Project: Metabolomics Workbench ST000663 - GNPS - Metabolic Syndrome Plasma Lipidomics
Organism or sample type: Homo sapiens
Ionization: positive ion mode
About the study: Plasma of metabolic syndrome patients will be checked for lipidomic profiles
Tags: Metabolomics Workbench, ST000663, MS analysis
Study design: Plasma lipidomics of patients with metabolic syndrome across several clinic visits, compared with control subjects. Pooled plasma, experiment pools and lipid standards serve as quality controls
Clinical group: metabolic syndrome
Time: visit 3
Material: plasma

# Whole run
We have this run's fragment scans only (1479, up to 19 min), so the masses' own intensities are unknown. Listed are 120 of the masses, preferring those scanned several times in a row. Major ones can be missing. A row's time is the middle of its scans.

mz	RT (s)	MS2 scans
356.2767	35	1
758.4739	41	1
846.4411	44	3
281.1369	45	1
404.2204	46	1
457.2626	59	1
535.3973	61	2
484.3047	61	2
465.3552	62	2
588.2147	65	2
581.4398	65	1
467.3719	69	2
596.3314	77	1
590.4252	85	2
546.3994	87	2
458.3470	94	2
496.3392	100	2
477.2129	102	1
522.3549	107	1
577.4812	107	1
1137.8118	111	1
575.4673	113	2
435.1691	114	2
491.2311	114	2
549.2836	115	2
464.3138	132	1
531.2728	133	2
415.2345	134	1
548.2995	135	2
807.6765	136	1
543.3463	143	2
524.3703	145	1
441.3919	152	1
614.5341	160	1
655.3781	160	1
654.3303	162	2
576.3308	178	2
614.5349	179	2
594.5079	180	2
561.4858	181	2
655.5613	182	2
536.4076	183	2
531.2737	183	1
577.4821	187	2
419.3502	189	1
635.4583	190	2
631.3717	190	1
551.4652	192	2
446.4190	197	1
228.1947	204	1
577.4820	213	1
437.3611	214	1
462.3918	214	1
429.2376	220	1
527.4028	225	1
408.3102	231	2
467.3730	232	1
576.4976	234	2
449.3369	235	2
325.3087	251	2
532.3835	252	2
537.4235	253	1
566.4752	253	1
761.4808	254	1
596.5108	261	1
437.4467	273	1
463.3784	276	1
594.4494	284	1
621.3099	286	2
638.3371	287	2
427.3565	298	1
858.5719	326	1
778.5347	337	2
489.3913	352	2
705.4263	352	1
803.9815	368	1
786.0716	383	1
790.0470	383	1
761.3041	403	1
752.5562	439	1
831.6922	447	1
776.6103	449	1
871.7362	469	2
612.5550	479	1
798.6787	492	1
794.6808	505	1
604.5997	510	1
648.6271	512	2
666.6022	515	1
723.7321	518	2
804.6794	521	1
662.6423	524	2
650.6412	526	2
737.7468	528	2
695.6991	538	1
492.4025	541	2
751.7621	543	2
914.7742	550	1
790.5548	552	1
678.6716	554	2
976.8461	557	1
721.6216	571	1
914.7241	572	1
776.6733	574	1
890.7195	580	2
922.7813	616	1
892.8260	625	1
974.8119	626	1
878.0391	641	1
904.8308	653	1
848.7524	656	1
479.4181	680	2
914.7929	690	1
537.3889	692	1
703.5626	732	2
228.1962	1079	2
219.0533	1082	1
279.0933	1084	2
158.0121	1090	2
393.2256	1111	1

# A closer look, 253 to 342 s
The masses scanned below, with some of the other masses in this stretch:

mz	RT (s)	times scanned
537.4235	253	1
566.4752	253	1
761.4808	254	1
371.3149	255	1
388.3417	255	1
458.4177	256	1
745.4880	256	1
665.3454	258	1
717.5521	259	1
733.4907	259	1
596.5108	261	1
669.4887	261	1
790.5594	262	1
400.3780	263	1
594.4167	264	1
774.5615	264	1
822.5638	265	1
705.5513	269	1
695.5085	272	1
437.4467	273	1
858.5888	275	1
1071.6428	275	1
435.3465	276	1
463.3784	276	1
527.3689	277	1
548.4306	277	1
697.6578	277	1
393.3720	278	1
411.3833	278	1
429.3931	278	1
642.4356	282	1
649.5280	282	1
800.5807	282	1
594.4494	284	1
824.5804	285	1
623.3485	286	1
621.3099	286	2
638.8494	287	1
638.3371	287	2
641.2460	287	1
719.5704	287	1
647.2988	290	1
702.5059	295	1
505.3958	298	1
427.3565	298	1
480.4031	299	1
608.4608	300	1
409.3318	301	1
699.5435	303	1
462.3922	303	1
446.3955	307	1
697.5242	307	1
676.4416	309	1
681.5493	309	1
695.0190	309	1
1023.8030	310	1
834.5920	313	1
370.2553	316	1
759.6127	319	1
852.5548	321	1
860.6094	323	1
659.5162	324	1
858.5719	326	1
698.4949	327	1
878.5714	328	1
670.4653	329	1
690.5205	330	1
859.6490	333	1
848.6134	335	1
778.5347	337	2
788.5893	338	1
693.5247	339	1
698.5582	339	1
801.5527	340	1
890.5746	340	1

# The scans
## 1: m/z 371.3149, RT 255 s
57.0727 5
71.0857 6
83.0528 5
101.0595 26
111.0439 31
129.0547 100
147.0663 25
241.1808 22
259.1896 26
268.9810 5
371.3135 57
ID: The ion is C22H43O4+. Likely class: Fatty Acyls.
Annotated peaks: 71.0857: C5H11+ | 101.0595: C5H9O2+ | 111.0439: C6H7O2+ | 129.0547: C6H9O3+ | 241.1808: C14H25O3+ (loss of C8H18O) | 259.1896: C14H27O4+ (loss of C8H16) | 371.3135: precursor

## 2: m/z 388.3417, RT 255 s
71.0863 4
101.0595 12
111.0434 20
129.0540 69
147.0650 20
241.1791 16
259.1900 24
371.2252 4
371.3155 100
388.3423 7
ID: The ion is C22H46NO4+. Likely class: Fatty Acyls.
Annotated peaks: 71.0863: C5H11+ | 101.0595: C5H9O2+ | 111.0434: C6H7O2+ | 129.0540: C6H9O3+ | 147.0650: C6H11O4+ | 259.1900: C14H27O4+ (loss of C8H19N) | 371.3155: C22H43O4+ (loss of NH3) | 388.3423: precursor

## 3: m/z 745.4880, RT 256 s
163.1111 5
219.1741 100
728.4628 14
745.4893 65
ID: Tentatively CC(C)(C)c1cc(Cn2c(=O)n(Cc3cc(C(C)(C)C)c(O)c(C(C)(C)C)c3)c(=O)n(Cc3cc(C(C)(C)C)c(O)c(C(C)(C)C)c3)c2=O)ccc1O (C44H61N3O6, [M+NH4]+). Likely class: Benzene and substituted derivatives.
Annotated peaks: 163.1111: C11H15O+ | 219.1741: C15H23O+ | 728.4628: C44H62N3O6+ (loss of NH3) | 745.4893: precursor
Ranked candidates for C44H61N3O6 [M+NH4]+: CC(C)(C)c1cc(Cn2c(=O)n(Cc3cc(C(C)(C)C)c(O)c(C(C)(C)C)c3)c(=O)n(Cc3cc(C(C)(C)C)c(O)c(C(C)(C)C)c3)c2=O)ccc1O: 67% | other: 33%

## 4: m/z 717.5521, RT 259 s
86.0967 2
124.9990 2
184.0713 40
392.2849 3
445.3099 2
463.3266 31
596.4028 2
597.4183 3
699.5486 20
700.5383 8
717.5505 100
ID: Ion formula probably C39H78N2O7P+. This scan alone may not settle the call.

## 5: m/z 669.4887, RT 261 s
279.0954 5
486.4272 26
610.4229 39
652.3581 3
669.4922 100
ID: Tentatively the lipid SM 30:1;O2 (C35H71N2O6P, [M+Na]+).
Annotated peaks: 610.4229: C32H62NNaO6P+ (loss of C3H9N) | 669.4922: precursor

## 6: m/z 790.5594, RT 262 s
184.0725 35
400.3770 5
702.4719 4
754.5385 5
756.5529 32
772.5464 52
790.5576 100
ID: Ion formula probably C42H81NO10P+.
Annotated peaks: 184.0725: C5H15NO4P+ | 400.3770: C24H50NO3+ | 702.4719: C37H69NO9P+ (loss of C5H12O) | 754.5385: C42H77NO8P+ (loss of 2 H2O) | 772.5464: C42H79NO9P+ (loss of H2O) | 790.5576: precursor

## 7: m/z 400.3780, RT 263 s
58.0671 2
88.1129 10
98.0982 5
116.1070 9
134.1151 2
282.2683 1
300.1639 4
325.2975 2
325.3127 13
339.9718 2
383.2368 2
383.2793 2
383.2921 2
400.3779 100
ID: C24H50NO3+; most likely C24H49NO3 as [M+H]+. No structure assigned.

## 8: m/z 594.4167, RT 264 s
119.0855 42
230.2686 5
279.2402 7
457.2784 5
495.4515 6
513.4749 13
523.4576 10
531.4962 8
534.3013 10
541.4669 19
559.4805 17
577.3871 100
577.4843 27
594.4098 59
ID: Low-mass fragments fit 119.0855 C9H11+.

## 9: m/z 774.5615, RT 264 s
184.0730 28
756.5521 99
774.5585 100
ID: Likely the lipid PC 34:2;O (C42H80NO9P, [M+H]+).
Annotated peaks: 184.0730: C5H15NO4P+ | 756.5521: C42H79NO8P+ (loss of H2O) | 774.5585: precursor

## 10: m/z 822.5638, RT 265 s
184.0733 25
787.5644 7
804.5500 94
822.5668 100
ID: Likely the lipid PC 38:6;O (C46H80NO9P, [M+H]+).
Annotated peaks: 184.0733: C5H15NO4P+ | 804.5500: C46H79NO8P+ (loss of H2O) | 822.5668: precursor

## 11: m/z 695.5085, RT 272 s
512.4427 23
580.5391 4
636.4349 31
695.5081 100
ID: C37H73N2NaO6P+; most likely C37H73N2O6P as [M+Na]+. No structure assigned. Likely class: Sphingolipids.
Annotated peaks: 636.4349: C34H64NNaO6P+ (loss of C3H9N) | 695.5081: precursor

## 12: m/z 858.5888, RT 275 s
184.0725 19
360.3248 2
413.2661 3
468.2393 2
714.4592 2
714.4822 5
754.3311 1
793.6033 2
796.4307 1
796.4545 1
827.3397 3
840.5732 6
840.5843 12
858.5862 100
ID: Ion formula probably C46H85NO11P+. This scan alone may not settle the call.
Annotated peaks: 184.0725: C5H15NO4P+ | 360.3248: C24H42NO+ | 468.2393: C27H34NO6+ | 840.5732: C46H83NO10P+ (loss of H2O) | 858.5862: precursor

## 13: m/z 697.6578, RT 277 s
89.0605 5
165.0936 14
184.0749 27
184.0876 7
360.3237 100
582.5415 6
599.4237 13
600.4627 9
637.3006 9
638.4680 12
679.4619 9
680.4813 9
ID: Ion formula probably C44H86N2NaO2+. This scan alone may not settle the call.

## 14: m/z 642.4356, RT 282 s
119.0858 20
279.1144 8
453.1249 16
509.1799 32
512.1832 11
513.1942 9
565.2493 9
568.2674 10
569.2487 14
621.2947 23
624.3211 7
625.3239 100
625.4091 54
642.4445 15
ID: Mass differences fit NH3 to 625.4091. Low-mass fragments fit 119.0858 C9H11+.

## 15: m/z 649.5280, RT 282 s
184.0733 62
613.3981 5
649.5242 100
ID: Likely the lipid SM 30:0;O2 (C35H73N2O6P, [M+H]+).
Annotated peaks: 184.0733: C5H15NO4P+ | 649.5242: precursor

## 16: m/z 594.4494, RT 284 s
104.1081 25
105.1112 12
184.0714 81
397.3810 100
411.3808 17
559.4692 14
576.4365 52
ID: [M+H]+ of LPC 23:0, C31H64NO7P (rule-based lipid annotation).
Annotated peaks: 397.3810: C29H49+ | 411.3808: C26H51O3+ (loss of C5H14NO4P) | 576.4365: C31H63NO6P+ (loss of H2O)

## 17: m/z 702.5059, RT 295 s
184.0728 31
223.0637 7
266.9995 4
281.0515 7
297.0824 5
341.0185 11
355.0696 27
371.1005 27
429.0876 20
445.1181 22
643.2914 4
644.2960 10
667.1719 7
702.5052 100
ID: Fragments are those of a phosphatidylcholine. Mass fits PC 30:2, C38H72NO8P, as [M+H]+. Sum composition; the individual chains are not resolved.
Annotated peaks: 184.0728: C5H15NO4P+ | 223.0637: C14H9NO2+• | 702.5052: precursor

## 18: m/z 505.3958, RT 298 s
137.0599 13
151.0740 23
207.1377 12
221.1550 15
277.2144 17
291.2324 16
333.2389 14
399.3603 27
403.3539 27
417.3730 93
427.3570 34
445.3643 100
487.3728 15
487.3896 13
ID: Formula candidates: C30H53N2O4+, score 0.11.

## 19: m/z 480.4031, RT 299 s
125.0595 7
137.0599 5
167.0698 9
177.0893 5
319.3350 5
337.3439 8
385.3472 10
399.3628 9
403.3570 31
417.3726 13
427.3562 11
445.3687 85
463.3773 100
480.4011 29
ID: The ion is C29H54NO4+.
Annotated peaks: 125.0595: C7H9O2+ | 137.0599: C8H9O2+ | 167.0698: C9H11O3+ | 319.3350: C23H43+ (loss of C6H11NO4) | 337.3439: C23H45O+ (loss of C6H9NO3) | 385.3472: C27H45O+ | 399.3628: C28H47O+ | 403.3570: C27H47O2+ (loss of C2H7NO2) | 417.3726: C28H49O2+ (loss of CH5NO2) | 427.3562: C29H47O2+ (loss of 2 H2O + NH3) | 445.3687: C29H49O3+ (loss of H2O + NH3) | 463.3773: C29H51O4+ (loss of NH3) | 480.4011: precursor

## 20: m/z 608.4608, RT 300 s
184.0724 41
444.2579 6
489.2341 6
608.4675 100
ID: C32H67NO7P+; most likely C32H66NO7P as [M+H]+. No structure assigned. Likely class: Glycerophospholipids.
Annotated peaks: 184.0724: C5H15NO4P+ | 608.4675: precursor

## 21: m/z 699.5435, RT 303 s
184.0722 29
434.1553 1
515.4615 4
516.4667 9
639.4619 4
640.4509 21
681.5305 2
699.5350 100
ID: sphingomyelin; SM 34:3;O2; C39H75N2O6P; [M+H]+.
Annotated peaks: 184.0722: C5H15NO4P+ | 639.4619: C36H66NO6P+• | 681.5305: C39H74N2O5P+ (loss of H2O) | 699.5350: precursor

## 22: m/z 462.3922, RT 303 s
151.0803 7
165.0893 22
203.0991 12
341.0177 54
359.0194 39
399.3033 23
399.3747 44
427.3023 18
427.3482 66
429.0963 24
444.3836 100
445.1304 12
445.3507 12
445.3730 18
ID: Ion formula probably C29H52NO3+. This ion alone may not settle the call.

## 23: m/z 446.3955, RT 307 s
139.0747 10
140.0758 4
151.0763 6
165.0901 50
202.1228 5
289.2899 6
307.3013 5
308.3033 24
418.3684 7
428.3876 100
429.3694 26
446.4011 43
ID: Ion formula probably C29H52NO2+. This scan alone may not settle the call.
Annotated peaks: 139.0747: C8H11O2+ | 151.0763: C9H11O2+ | 165.0901: C10H13O2+ | 202.1228: C13H16NO+ | 289.2899: C21H37+ (loss of C8H15NO2) | 307.3013: C21H39O+ (loss of C8H13NO) | 418.3684: C27H48NO2+ (loss of C2H4) | 428.3876: C29H50NO+ (loss of H2O) | 429.3694: C29H49O2+ (loss of NH3) | 446.4011: precursor

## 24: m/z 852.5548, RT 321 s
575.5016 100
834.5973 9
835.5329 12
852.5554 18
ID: PI 34:2, C43H79O13P, [M+NH4]+; phosphatidylinositol by its class-specific fragments.
Annotated peaks: 575.5016: C37H67O4+ | 835.5329: C43H80O13P+ (loss of NH3) | 852.5554: precursor

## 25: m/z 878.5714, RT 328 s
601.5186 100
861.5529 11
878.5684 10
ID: C45H85NO13P+; most likely C45H81O13P as [M+NH4]+. No structure assigned. Likely class: Glycerophospholipids.
Annotated peaks: 601.5186: C39H69O4+ | 861.5529: C45H82O13P+ (loss of NH3) | 878.5684: precursor

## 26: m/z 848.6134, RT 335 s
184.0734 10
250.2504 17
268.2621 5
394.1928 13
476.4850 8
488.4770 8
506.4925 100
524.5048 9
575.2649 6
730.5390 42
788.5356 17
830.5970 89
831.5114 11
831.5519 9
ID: [M+H]+ of Hex2Cer 33:1;O2, C45H85NO13.
Annotated peaks: 268.2621: C17H34NO+ | 394.1928: C28H26O2+• | 476.4850: C32H62NO+ | 506.4925: C33H64NO2+ | 524.5048: C33H66NO3+ | 730.5390: C44H74O8+• | 830.5970: C45H84NO12+ (loss of H2O)

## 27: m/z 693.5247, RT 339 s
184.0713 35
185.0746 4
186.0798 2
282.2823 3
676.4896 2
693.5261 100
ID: The ion is C37H75NO8P+. The selected precursor is its M+1 isotope peak.

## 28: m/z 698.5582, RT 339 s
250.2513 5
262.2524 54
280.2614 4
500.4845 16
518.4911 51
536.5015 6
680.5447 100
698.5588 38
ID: Tentatively the lipid HexCer 34:2;O2 (C40H75NO8, [M+H]+).
Annotated peaks: 250.2513: C17H32N+ | 262.2524: C18H32N+ | 280.2614: C18H34NO+ | 500.4845: C34H62NO+ (loss of C6H14O7) | 518.4911: C34H64NO2+ (loss of C6H12O6) | 536.5015: C34H66NO3+ (loss of C6H10O5) | 680.5447: C40H74NO7+ (loss of H2O) | 698.5588: precursor

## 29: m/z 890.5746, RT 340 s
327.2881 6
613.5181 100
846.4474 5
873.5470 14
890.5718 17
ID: phosphatidylinositol; PI 37:4; C46H81O13P; [M+NH4]+.
Annotated peaks: 327.2881: C20H39O3+ | 613.5181: C40H69O4+ | 873.5470: C46H82O13P+ (loss of NH3) | 890.5718: precursor

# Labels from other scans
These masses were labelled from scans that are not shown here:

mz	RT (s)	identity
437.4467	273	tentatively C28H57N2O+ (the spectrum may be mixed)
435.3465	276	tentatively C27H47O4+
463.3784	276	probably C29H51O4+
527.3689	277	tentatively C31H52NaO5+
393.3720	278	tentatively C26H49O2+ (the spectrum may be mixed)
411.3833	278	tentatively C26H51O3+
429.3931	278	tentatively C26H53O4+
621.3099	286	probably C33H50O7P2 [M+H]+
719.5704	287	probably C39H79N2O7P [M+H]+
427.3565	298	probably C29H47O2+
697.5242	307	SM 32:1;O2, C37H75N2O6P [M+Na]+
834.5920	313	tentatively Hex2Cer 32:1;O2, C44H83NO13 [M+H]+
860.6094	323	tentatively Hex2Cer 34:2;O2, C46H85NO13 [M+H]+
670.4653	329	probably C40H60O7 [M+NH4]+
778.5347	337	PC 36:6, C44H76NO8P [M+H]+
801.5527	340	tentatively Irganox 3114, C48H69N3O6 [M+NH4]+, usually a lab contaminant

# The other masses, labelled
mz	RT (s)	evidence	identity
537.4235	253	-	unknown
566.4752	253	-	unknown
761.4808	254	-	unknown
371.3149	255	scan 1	C22H43O4+
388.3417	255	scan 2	C22H46NO4+
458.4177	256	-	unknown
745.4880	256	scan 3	tentatively CC(C)(C)c1cc(Cn2c(=O)n(Cc3cc(C(C)(C)C)c(O)c(C(C)(C)C)c3)c(=O)n(Cc3cc(C(C)(C)C)c(O)c(C(C)(C)C)c3)c2=O)ccc1O, C44H61N3O6 [M+NH4]+, usually a lab contaminant
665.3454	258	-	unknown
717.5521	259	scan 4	tentatively C39H78N2O7P+
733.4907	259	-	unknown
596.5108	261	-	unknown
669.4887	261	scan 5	tentatively SM 30:1;O2, C35H71N2O6P [M+Na]+
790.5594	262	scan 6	tentatively C42H81NO10P+
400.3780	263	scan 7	probably C24H49NO3 [M+H]+
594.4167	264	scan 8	unknown
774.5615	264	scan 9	likely PC 34:2;O, C42H80NO9P [M+H]+
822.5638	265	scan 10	likely PC 38:6;O, C46H80NO9P [M+H]+
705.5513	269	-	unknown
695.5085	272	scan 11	probably C37H73N2O6P [M+Na]+
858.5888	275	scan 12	tentatively C46H85NO11P+
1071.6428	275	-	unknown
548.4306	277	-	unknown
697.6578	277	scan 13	tentatively C44H86N2NaO2+
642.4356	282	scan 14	unknown
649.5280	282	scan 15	likely SM 30:0;O2, C35H73N2O6P [M+H]+
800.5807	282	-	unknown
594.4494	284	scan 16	LPC 23:0, C31H64NO7P [M+H]+
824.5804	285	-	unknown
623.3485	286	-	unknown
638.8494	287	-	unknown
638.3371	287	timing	probably [M+NH4]+ of the molecule that gives 621.3099 (C33H50O7P2)
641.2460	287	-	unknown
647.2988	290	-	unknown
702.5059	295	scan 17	PC 30:2, C38H72NO8P [M+H]+
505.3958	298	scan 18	unknown
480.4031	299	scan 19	C29H54NO4+
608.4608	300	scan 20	probably C32H66NO7P [M+H]+
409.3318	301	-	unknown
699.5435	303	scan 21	SM 34:3;O2, C39H75N2O6P [M+H]+
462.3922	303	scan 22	tentatively C29H52NO3+
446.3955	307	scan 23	tentatively C29H52NO2+
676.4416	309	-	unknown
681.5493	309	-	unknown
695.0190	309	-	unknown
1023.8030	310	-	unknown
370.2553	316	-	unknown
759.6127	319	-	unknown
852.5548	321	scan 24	PI 34:2, C43H79O13P [M+NH4]+
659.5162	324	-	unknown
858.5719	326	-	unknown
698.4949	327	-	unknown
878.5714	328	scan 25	probably C45H81O13P [M+NH4]+
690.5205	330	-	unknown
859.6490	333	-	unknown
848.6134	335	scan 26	Hex2Cer 33:1;O2, C45H85NO13 [M+H]+
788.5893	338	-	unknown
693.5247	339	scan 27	perhaps an isotope peak of C37H75NO8P+
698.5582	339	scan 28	tentatively HexCer 34:2;O2, C40H75NO8 [M+H]+
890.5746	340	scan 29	PI 37:4, C46H81O13P [M+NH4]+

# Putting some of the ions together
- At 286 s, 2 masses probably come from one molecule, C33H50O7P2: 621.3099 [M+H]+ and 638.3371 [M+NH4]+.